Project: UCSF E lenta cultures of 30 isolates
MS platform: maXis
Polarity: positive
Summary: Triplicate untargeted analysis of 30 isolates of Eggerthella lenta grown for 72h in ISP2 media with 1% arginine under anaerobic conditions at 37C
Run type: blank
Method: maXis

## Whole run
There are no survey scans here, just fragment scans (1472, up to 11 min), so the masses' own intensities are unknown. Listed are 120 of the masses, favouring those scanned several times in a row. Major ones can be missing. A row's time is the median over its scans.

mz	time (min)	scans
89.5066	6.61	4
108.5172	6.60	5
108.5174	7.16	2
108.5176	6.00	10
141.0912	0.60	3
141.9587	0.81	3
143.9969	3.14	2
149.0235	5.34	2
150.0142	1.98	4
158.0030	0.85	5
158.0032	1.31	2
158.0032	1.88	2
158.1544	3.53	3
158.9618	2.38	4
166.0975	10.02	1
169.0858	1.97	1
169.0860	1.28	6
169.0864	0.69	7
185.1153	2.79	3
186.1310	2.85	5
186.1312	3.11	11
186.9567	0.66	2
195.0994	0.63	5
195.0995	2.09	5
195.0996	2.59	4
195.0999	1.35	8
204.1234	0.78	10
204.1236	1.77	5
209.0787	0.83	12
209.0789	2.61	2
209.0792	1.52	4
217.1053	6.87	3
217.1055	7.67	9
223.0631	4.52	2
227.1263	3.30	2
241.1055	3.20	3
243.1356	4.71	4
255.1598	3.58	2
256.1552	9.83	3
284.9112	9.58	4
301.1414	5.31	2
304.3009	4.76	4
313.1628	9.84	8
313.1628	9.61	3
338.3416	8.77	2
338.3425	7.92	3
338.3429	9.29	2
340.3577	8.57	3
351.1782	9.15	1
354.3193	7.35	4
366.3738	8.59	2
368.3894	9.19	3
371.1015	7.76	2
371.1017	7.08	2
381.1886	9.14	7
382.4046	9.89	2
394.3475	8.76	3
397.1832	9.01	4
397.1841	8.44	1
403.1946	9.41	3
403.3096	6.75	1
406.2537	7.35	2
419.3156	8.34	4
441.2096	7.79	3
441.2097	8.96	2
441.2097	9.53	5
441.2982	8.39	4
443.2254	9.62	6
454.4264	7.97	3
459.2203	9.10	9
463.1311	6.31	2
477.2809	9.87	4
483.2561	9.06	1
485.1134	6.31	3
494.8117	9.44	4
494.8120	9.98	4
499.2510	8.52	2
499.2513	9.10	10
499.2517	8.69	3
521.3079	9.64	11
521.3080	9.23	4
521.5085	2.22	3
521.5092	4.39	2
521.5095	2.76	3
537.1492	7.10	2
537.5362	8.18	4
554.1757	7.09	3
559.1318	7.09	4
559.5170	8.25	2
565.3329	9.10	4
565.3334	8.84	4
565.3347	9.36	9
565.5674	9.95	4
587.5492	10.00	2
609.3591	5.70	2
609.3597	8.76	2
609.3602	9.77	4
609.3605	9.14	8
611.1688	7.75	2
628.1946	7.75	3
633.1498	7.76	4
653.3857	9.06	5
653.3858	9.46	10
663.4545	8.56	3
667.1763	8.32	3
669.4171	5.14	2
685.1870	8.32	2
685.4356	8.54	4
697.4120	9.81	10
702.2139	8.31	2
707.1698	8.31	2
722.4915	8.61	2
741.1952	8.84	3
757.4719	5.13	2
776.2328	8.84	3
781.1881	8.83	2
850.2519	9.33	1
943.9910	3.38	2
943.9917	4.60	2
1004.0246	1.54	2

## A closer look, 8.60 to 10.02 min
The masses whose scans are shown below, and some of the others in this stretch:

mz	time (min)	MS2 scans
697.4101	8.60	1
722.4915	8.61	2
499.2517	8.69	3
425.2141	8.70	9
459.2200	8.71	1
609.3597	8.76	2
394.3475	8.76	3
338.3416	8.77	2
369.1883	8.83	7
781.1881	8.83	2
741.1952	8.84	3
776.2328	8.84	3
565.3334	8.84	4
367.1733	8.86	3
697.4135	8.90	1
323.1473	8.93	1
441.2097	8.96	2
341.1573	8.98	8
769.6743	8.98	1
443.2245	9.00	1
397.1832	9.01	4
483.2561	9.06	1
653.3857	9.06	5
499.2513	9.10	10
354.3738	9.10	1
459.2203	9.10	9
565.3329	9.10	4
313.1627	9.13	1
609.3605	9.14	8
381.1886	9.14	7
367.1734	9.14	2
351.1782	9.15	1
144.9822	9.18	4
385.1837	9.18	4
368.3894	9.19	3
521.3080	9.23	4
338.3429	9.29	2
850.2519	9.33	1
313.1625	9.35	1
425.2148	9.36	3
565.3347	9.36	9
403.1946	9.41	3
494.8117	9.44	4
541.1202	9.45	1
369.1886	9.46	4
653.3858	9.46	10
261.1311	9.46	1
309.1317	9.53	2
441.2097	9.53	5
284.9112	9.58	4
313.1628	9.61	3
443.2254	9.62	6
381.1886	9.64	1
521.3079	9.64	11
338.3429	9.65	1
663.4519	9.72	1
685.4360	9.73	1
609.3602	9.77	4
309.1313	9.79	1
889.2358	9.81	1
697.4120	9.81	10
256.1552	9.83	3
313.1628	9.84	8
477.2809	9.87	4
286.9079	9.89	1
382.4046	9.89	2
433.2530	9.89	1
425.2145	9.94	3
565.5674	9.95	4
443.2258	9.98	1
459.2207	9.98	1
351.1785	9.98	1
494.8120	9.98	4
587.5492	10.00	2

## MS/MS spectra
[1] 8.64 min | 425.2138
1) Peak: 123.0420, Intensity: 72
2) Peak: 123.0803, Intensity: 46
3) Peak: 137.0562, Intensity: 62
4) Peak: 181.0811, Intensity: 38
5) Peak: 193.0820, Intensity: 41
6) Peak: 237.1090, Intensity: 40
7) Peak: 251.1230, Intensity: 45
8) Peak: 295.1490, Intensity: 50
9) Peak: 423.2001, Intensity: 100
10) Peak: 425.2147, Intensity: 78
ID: No confident match or formula.

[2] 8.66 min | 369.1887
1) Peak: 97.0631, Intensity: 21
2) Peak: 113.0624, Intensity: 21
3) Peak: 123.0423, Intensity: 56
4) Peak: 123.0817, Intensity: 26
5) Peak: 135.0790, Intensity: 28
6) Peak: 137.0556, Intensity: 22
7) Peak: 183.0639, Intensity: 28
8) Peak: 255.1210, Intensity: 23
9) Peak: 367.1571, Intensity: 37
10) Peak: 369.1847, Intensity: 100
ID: Low-mass fragments fit 123.0817 C8H11O+.

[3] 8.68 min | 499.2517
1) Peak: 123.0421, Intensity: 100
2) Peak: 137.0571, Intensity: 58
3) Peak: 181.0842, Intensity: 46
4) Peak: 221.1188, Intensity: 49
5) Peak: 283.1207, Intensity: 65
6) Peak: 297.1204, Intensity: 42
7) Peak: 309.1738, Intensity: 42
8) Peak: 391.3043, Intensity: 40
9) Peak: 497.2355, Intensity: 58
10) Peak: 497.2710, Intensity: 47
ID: Unknown.

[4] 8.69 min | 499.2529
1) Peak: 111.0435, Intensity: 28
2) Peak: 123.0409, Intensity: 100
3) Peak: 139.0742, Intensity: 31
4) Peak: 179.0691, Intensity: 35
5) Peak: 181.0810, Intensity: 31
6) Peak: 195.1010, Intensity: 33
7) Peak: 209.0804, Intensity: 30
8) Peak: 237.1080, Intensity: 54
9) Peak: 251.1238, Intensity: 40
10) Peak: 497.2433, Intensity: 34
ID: Unassigned.

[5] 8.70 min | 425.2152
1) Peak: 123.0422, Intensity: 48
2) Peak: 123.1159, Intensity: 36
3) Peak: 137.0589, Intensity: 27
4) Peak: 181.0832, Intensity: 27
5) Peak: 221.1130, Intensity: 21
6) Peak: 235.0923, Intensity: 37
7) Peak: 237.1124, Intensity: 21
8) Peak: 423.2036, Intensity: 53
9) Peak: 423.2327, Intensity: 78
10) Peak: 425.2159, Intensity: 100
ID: Ion formula probably C20H34NaO8+. This spectrum alone may not be enough to confirm it.

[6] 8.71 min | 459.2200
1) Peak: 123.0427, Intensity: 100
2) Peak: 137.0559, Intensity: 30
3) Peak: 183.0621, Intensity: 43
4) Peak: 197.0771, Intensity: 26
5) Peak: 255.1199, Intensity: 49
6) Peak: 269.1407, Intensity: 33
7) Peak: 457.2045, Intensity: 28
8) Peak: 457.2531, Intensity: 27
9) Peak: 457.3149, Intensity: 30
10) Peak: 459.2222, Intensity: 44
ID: Unknown.

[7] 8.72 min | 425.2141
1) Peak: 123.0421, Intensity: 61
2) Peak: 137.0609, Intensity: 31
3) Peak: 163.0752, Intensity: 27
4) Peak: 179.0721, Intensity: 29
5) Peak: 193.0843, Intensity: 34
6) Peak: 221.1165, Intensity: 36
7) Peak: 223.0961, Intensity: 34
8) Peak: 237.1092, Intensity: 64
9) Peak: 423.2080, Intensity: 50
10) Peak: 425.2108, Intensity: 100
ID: Low-mass fragments fit 137.0609 C8H9O2+.

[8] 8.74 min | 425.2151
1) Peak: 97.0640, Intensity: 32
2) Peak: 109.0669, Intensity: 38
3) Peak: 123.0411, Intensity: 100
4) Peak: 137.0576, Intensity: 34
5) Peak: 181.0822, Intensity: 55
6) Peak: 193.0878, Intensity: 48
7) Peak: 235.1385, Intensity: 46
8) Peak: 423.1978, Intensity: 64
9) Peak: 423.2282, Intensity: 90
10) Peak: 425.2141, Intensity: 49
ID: Ion formula probably C20H34NaO8+. This spectrum alone may not be enough to confirm it.

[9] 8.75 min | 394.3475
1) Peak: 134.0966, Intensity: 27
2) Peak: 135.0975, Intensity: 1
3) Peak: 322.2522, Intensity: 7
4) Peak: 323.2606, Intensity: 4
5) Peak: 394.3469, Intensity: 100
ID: Assigned product ions: 322.2522 C23H32N+, 134.0966 C9H12N+. Tentatively DODPA, CC(C)(C)CC(C)(C)c1ccc(Nc2ccc(C(C)(C)CC(C)(C)C)cc2)cc1 (C28H43N, [M+H]+). Class: Benzene and substituted derivatives.
Structure candidates for C28H43N [M+H]+, most likely first: DODPA, CC(C)(C)CC(C)(C)c1ccc(Nc2ccc(C(C)(C)CC(C)(C)C)cc2)cc1 0.69; CCCCCC(C)(C)c1ccc(Nc2ccc(C(C)(C)CCCCC)cc2)cc1 0.12; CCC(C)(C)C(C)(C)c1ccc(Nc2ccc(C(C)(C)C(C)(C)CC)cc2)cc1 0.04; other 0.15

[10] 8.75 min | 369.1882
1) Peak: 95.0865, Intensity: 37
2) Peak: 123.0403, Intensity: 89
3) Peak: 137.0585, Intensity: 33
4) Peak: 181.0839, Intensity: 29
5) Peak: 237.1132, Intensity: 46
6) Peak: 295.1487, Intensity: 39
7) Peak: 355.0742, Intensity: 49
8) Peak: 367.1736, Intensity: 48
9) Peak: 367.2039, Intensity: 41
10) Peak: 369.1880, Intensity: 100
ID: Ion formula probably C17H30NaO7+. This spectrum alone may not be enough to confirm it.

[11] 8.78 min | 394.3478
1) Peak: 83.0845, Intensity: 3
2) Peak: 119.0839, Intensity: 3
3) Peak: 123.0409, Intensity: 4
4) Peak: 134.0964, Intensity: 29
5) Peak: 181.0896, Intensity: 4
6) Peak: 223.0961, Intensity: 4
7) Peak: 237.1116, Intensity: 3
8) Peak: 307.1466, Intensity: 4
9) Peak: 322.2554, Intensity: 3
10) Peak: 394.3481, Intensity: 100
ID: Assigned ions: 322.2554 C23H32N+, 134.0964 C9H12N+. [M+H]+ of C28H43N; probably DODPA, CC(C)(C)CC(C)(C)c1ccc(Nc2ccc(C(C)(C)CC(C)(C)C)cc2)cc1 or a near isomer. Class: Benzene and substituted derivatives.
Structure candidates for C28H43N [M+H]+, most likely first: DODPA, CC(C)(C)CC(C)(C)c1ccc(Nc2ccc(C(C)(C)CC(C)(C)C)cc2)cc1 0.43; CCC(C)CC(C)(C)c1ccc(Nc2ccc(C(C)(C)CC(C)(C)C)cc2)cc1 0.06; other 0.51

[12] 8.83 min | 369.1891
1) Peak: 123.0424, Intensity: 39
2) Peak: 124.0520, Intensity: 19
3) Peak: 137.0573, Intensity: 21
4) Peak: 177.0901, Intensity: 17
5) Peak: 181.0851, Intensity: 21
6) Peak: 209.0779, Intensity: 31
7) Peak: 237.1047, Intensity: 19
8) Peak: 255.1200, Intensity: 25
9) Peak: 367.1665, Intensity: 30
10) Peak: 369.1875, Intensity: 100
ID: No annotation.

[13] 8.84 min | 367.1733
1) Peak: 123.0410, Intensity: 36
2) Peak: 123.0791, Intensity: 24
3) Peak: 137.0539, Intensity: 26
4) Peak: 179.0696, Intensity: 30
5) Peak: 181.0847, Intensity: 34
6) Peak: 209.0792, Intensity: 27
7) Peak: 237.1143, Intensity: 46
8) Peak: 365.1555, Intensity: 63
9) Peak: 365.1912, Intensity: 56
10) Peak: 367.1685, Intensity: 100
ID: No annotation.

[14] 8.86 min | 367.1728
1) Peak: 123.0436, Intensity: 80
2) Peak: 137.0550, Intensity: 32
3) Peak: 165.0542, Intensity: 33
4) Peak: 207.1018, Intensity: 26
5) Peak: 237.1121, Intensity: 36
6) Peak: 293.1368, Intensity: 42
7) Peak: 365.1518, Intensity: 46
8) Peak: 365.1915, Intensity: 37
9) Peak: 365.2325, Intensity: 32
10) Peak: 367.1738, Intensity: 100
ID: No confident match or formula.

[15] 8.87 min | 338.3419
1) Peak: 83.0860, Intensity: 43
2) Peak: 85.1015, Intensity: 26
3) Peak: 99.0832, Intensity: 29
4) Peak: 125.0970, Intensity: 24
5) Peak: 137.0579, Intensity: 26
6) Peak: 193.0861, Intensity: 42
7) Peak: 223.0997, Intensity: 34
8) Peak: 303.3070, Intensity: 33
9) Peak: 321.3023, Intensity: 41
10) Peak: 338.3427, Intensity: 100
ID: Fragment formulas: 303.3070 C22H39+, 125.0970 C8H13O+, 85.1015 C6H13+, 83.0860 C6H11+. Ion formula probably C22H44NO+.

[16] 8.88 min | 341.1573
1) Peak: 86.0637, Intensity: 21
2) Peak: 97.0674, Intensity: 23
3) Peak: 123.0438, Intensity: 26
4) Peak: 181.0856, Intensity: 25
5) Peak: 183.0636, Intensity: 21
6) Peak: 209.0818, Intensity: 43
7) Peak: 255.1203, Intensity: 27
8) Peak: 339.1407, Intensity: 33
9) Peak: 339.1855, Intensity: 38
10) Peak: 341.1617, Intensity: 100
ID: Unassigned.

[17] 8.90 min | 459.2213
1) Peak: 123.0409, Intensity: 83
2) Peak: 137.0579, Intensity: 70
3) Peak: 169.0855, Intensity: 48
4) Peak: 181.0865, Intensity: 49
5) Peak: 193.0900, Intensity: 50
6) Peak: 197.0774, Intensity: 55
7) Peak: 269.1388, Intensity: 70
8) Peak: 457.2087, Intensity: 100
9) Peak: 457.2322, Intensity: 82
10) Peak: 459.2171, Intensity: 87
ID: No confident match or formula.

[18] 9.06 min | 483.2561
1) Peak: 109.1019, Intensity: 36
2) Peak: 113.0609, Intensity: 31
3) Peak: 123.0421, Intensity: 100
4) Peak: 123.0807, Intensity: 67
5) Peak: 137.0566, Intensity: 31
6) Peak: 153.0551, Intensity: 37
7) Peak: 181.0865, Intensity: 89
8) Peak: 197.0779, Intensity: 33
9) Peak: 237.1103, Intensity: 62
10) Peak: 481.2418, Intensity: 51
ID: Low-mass fragments fit 113.0609 C6H9O2+, 109.1019 C8H13+.

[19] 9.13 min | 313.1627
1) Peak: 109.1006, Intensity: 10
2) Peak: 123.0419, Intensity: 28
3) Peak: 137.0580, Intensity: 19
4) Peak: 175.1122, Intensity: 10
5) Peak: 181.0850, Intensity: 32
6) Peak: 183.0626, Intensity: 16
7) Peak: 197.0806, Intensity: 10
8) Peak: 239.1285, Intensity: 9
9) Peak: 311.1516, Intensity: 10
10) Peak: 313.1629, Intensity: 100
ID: Ion formula probably C14H26NaO6+. This spectrum alone may not be enough to confirm it.

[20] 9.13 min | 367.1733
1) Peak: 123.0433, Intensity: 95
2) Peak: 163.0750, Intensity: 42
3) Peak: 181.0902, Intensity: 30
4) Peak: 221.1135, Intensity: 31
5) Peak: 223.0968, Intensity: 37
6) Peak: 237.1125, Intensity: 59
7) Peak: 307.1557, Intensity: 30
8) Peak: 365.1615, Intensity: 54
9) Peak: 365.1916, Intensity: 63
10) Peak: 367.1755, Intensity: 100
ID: Losses from the precursor: C6H10O4 to 221.1135. Ion formula probably C17H28NaO7+. This spectrum alone may not be enough to confirm it.

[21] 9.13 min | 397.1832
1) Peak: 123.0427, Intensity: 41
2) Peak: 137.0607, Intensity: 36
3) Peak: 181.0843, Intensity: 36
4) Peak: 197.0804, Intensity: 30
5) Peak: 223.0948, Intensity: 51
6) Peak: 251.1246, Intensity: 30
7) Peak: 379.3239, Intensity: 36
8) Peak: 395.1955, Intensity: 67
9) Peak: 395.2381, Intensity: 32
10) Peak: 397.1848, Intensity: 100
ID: Losses from the precursor: C6H10O4 to 251.1246. Ion formula probably C18H30NaO8+. This spectrum alone may not be enough to confirm it.

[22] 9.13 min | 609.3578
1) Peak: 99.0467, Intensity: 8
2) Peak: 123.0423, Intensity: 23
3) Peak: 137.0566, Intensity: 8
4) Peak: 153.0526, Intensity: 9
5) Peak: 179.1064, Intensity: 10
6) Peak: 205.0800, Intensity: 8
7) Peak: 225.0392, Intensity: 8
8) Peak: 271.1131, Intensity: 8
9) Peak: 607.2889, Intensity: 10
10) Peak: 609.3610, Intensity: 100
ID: Unassigned.

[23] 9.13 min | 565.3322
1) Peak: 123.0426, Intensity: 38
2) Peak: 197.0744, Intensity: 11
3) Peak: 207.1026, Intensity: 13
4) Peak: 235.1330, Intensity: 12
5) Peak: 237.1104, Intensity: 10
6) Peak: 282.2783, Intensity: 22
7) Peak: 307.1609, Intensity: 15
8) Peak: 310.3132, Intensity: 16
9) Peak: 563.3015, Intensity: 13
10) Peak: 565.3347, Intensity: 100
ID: No confident match or formula.

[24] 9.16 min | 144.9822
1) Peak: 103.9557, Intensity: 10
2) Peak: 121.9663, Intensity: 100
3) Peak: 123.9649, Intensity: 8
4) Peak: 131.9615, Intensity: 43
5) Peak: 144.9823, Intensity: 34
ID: Likely inorganic or metal-containing ion.

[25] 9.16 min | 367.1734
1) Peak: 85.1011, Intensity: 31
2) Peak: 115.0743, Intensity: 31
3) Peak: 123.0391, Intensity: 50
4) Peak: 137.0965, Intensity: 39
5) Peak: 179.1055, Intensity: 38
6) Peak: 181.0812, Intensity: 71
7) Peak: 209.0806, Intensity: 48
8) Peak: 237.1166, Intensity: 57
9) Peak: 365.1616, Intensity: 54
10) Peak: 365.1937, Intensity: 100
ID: Low-mass fragments fit 85.1011 C6H13+.

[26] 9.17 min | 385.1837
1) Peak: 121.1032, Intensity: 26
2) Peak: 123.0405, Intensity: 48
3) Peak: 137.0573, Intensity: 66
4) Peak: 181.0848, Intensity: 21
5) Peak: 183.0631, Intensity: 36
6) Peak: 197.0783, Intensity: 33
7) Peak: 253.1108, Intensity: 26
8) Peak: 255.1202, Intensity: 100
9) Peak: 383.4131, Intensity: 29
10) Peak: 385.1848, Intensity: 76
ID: Ion formula probably C19H29O8+. This scan alone may not settle the call. Some main peaks are unassigned, so the spectrum may be mixed.

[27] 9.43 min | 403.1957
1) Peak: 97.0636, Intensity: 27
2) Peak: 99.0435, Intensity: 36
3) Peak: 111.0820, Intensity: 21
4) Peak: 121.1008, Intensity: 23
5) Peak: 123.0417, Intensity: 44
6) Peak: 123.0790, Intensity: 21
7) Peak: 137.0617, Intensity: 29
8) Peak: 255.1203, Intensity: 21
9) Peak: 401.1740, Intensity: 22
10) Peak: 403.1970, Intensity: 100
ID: Ion formula probably C19H31O9+. This ion alone may not settle the call.

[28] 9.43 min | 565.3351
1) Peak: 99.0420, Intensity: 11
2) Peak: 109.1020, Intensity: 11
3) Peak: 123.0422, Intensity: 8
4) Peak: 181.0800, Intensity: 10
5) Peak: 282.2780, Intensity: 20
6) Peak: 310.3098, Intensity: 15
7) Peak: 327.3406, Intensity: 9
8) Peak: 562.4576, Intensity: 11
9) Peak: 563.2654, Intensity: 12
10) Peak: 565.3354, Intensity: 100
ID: Low-mass fragments fit 109.1020 C8H13+.

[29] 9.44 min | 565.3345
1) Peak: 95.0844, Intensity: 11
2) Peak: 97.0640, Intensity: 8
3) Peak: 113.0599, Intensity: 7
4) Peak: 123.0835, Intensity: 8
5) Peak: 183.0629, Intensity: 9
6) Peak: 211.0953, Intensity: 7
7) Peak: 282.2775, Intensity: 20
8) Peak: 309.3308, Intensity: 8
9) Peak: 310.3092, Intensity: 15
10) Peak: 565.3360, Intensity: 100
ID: No annotation.

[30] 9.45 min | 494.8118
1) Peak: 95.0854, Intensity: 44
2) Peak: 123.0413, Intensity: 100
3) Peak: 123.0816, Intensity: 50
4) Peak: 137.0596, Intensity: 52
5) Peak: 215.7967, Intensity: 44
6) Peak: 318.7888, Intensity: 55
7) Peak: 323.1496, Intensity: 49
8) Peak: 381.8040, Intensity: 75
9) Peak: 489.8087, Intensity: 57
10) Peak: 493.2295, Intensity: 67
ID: Low-mass fragments fit 123.0816 C8H11O+, 95.0854 C7H11+.

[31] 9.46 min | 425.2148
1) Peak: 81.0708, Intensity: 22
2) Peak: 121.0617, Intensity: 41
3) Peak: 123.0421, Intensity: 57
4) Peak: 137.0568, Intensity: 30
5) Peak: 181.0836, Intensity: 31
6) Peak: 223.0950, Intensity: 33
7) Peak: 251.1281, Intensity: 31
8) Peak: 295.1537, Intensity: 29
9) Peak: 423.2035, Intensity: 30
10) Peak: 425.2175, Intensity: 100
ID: Ion formula probably C20H34NaO8+. This spectrum alone may not be enough to confirm it.

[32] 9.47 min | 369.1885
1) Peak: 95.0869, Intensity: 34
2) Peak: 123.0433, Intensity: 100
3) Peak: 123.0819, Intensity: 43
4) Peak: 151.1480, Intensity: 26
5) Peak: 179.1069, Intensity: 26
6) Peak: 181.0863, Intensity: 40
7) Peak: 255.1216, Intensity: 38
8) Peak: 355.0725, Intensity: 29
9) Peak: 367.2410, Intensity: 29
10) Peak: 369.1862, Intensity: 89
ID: Low-mass fragments fit 151.1480 C11H19+.

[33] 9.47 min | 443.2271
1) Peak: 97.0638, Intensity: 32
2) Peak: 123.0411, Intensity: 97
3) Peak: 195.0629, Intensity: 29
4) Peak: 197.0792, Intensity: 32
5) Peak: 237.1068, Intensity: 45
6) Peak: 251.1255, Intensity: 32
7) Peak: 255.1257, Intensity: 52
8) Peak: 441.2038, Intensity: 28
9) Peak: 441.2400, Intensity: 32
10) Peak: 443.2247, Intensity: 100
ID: Unknown.

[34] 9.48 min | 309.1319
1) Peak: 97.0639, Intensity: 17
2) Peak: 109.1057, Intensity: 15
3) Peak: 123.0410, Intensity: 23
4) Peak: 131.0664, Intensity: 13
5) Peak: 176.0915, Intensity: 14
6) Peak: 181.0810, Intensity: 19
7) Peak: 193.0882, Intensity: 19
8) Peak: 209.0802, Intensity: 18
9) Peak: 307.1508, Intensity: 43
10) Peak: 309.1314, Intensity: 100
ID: Not annotated.

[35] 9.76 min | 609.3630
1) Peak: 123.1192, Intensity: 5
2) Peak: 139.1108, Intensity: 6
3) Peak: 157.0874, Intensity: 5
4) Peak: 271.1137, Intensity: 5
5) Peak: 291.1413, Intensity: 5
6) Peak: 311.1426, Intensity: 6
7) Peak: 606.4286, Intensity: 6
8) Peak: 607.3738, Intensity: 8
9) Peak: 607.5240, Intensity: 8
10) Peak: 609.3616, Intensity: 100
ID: Ion formula probably C31H54NaO10+. This scan alone may not settle the call.

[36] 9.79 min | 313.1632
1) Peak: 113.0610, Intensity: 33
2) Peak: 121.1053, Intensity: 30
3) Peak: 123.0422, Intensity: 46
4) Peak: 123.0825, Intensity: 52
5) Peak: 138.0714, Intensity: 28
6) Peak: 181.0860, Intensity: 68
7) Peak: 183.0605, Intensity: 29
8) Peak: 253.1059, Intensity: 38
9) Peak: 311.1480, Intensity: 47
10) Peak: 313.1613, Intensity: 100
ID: No annotation.

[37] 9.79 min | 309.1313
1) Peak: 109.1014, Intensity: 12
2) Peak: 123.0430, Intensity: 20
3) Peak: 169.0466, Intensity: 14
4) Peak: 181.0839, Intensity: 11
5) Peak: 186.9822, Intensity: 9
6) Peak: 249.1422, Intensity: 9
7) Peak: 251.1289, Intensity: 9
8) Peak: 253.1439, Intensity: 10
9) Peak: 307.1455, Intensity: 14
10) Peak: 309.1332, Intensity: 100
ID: Low-mass fragments fit 109.1014 C8H13+.

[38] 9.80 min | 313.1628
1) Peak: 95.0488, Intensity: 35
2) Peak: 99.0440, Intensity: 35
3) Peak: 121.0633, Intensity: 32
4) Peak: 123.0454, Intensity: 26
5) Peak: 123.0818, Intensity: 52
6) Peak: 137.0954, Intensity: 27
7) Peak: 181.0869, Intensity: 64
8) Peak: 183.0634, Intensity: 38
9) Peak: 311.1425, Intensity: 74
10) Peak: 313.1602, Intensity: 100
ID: Unassigned.

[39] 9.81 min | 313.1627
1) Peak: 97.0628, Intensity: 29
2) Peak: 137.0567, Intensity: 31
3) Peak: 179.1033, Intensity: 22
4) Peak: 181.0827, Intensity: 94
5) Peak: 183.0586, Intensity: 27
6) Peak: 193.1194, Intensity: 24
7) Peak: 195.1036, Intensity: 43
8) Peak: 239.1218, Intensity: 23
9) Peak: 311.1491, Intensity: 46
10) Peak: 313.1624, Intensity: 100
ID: Unknown.

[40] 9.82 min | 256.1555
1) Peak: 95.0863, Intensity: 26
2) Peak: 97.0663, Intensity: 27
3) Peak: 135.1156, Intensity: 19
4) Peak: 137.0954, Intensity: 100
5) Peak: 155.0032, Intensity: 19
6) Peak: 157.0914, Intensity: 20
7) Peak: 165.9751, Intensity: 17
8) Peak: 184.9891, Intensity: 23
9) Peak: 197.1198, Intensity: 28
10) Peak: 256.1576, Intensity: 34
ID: Fragments: 137.0954 C9H13O+, 95.0863 C7H11+. Ion formula probably C13H22NO4+.

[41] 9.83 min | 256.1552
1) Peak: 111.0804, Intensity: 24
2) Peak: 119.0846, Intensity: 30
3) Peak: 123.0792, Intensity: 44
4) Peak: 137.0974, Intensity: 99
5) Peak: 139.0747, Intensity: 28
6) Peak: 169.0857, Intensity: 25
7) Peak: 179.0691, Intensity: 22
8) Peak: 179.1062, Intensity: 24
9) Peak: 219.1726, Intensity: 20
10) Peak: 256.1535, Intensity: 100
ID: Ion formula probably C13H22NO4+. This scan alone may not settle the call.

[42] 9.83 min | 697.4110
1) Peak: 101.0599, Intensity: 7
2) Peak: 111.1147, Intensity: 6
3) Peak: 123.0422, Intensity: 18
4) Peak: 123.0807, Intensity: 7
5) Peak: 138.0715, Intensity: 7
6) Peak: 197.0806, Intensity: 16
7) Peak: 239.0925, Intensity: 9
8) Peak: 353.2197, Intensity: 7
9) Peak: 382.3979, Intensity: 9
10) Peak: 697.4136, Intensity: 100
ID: Unknown.

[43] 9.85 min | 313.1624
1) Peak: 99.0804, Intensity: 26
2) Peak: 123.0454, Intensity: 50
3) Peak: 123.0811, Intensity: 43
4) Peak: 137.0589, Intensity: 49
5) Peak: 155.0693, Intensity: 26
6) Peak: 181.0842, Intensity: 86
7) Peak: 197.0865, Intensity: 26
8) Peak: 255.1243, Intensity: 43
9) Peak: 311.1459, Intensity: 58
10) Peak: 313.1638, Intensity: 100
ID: Low-mass fragments fit 123.0811 C8H11O+.

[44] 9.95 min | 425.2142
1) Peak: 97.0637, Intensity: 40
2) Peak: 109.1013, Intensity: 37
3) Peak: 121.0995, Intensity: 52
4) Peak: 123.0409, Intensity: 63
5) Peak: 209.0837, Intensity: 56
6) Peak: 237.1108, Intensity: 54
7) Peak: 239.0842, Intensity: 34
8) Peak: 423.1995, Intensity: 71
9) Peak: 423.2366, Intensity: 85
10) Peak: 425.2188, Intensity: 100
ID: Low-mass fragments fit 109.1013 C8H13+.

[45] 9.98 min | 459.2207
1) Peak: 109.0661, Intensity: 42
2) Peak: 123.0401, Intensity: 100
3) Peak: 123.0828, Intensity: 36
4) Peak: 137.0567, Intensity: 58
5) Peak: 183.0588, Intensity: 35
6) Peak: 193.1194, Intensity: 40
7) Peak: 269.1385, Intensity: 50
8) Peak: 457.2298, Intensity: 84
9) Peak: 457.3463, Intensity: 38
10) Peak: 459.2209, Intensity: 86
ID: Unassigned.

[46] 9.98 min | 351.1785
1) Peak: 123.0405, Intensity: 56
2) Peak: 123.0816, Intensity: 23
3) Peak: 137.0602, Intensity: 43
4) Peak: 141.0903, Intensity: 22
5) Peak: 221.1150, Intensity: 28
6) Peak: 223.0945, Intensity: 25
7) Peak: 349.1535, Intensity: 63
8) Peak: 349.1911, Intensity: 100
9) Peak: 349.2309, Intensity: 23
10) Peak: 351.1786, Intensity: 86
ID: Low-mass fragments fit 123.0816 C8H11O+.

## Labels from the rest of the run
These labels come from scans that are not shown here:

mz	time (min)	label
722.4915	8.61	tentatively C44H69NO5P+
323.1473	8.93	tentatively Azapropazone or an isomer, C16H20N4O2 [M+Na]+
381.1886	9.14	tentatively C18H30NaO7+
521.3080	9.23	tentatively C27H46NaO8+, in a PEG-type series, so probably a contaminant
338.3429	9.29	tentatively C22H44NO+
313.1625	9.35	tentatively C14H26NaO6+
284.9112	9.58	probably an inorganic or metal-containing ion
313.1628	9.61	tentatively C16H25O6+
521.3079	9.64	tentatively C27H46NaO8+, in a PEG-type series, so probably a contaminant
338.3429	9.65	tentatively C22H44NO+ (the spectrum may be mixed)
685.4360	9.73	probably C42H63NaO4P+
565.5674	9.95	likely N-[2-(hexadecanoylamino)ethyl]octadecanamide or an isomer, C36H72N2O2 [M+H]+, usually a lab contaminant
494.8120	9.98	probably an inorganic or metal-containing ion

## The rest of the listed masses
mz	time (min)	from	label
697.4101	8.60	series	probably an ethoxylated polymer, one of a series with steps of C2H4O
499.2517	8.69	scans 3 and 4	unassigned
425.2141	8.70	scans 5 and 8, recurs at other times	tentatively C20H34NaO8+ (perhaps background, or a peak's tail)
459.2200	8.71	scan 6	unassigned
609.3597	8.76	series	probably an ethoxylated polymer, one of a series with steps of C2H4O
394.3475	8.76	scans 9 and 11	likely DODPA or an isomer, C28H43N [M+H]+, usually a lab contaminant
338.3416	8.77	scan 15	tentatively C22H44NO+
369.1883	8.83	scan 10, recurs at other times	tentatively C17H30NaO7+ (perhaps background, or a peak's tail)
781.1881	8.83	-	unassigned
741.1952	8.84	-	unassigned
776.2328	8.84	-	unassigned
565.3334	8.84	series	probably an ethoxylated polymer, one of a series with steps of C2H4O
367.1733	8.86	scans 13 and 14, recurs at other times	unassigned (perhaps background, or a peak's tail)
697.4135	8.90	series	probably an ethoxylated polymer, one of a series with steps of C2H4O
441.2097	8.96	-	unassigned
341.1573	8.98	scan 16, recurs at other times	unassigned (perhaps background, or a peak's tail)
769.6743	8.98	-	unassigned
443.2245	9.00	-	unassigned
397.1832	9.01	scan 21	tentatively C18H30NaO8+
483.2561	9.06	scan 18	unassigned
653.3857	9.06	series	probably an ethoxylated polymer, one of a series with steps of C2H4O
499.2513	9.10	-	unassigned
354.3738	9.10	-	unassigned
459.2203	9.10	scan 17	unassigned
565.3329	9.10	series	probably an ethoxylated polymer, one of a series with steps of C2H4O
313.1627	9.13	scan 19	tentatively C14H26NaO6+
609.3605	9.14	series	probably an ethoxylated polymer, one of a series with steps of C2H4O
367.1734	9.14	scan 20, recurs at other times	tentatively C17H28NaO7+ (perhaps background, or a peak's tail)
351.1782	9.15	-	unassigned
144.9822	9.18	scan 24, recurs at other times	probably an inorganic or metal-containing ion (perhaps background, or a peak's tail)
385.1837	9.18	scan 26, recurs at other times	tentatively C19H29O8+ (the spectrum may be mixed) (perhaps background, or a peak's tail)
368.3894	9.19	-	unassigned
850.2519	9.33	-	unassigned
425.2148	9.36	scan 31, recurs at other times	tentatively C20H34NaO8+ (perhaps background, or a peak's tail)
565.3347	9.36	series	probably an ethoxylated polymer, one of a series with steps of C2H4O
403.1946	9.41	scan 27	tentatively C19H31O9+
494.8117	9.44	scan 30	unassigned
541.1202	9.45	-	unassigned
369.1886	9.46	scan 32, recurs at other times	unassigned (perhaps background, or a peak's tail)
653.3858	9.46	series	probably an ethoxylated polymer, one of a series with steps of C2H4O
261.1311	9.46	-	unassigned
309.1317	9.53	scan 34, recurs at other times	unassigned (perhaps background, or a peak's tail)
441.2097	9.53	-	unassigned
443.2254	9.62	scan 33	unassigned
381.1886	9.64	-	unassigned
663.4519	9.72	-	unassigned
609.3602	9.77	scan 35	tentatively C31H54NaO10+, in a PEG-type series, so probably a contaminant
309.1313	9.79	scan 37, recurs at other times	unassigned (perhaps background, or a peak's tail)
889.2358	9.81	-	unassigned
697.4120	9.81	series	probably an ethoxylated polymer, one of a series with steps of C2H4O
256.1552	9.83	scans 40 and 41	tentatively C13H22NO4+
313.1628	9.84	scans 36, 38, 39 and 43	unassigned
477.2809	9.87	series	probably an ethoxylated polymer, one of a series with steps of C2H4O
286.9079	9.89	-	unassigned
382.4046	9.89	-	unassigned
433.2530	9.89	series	probably an ethoxylated polymer, one of a series with steps of C2H4O
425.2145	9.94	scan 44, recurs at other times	unassigned (perhaps background, or a peak's tail)
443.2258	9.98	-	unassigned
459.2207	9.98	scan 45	unassigned
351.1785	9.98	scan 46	unassigned
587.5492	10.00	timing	probably [M+Na]+ of the molecule that gives 565.5674 (likely N-[2-(hexadecanoylamino)ethyl]octadecanamide or an isomer), usually a lab contaminant

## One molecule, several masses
- At 9.95 min, 2 masses probably come from one molecule, likely N-[2-(hexadecanoylamino)ethyl]octadecanamide or an isomer (C36H72N2O2), usually a lab contaminant: 565.5674 [M+H]+ and 587.5492 [M+Na]+.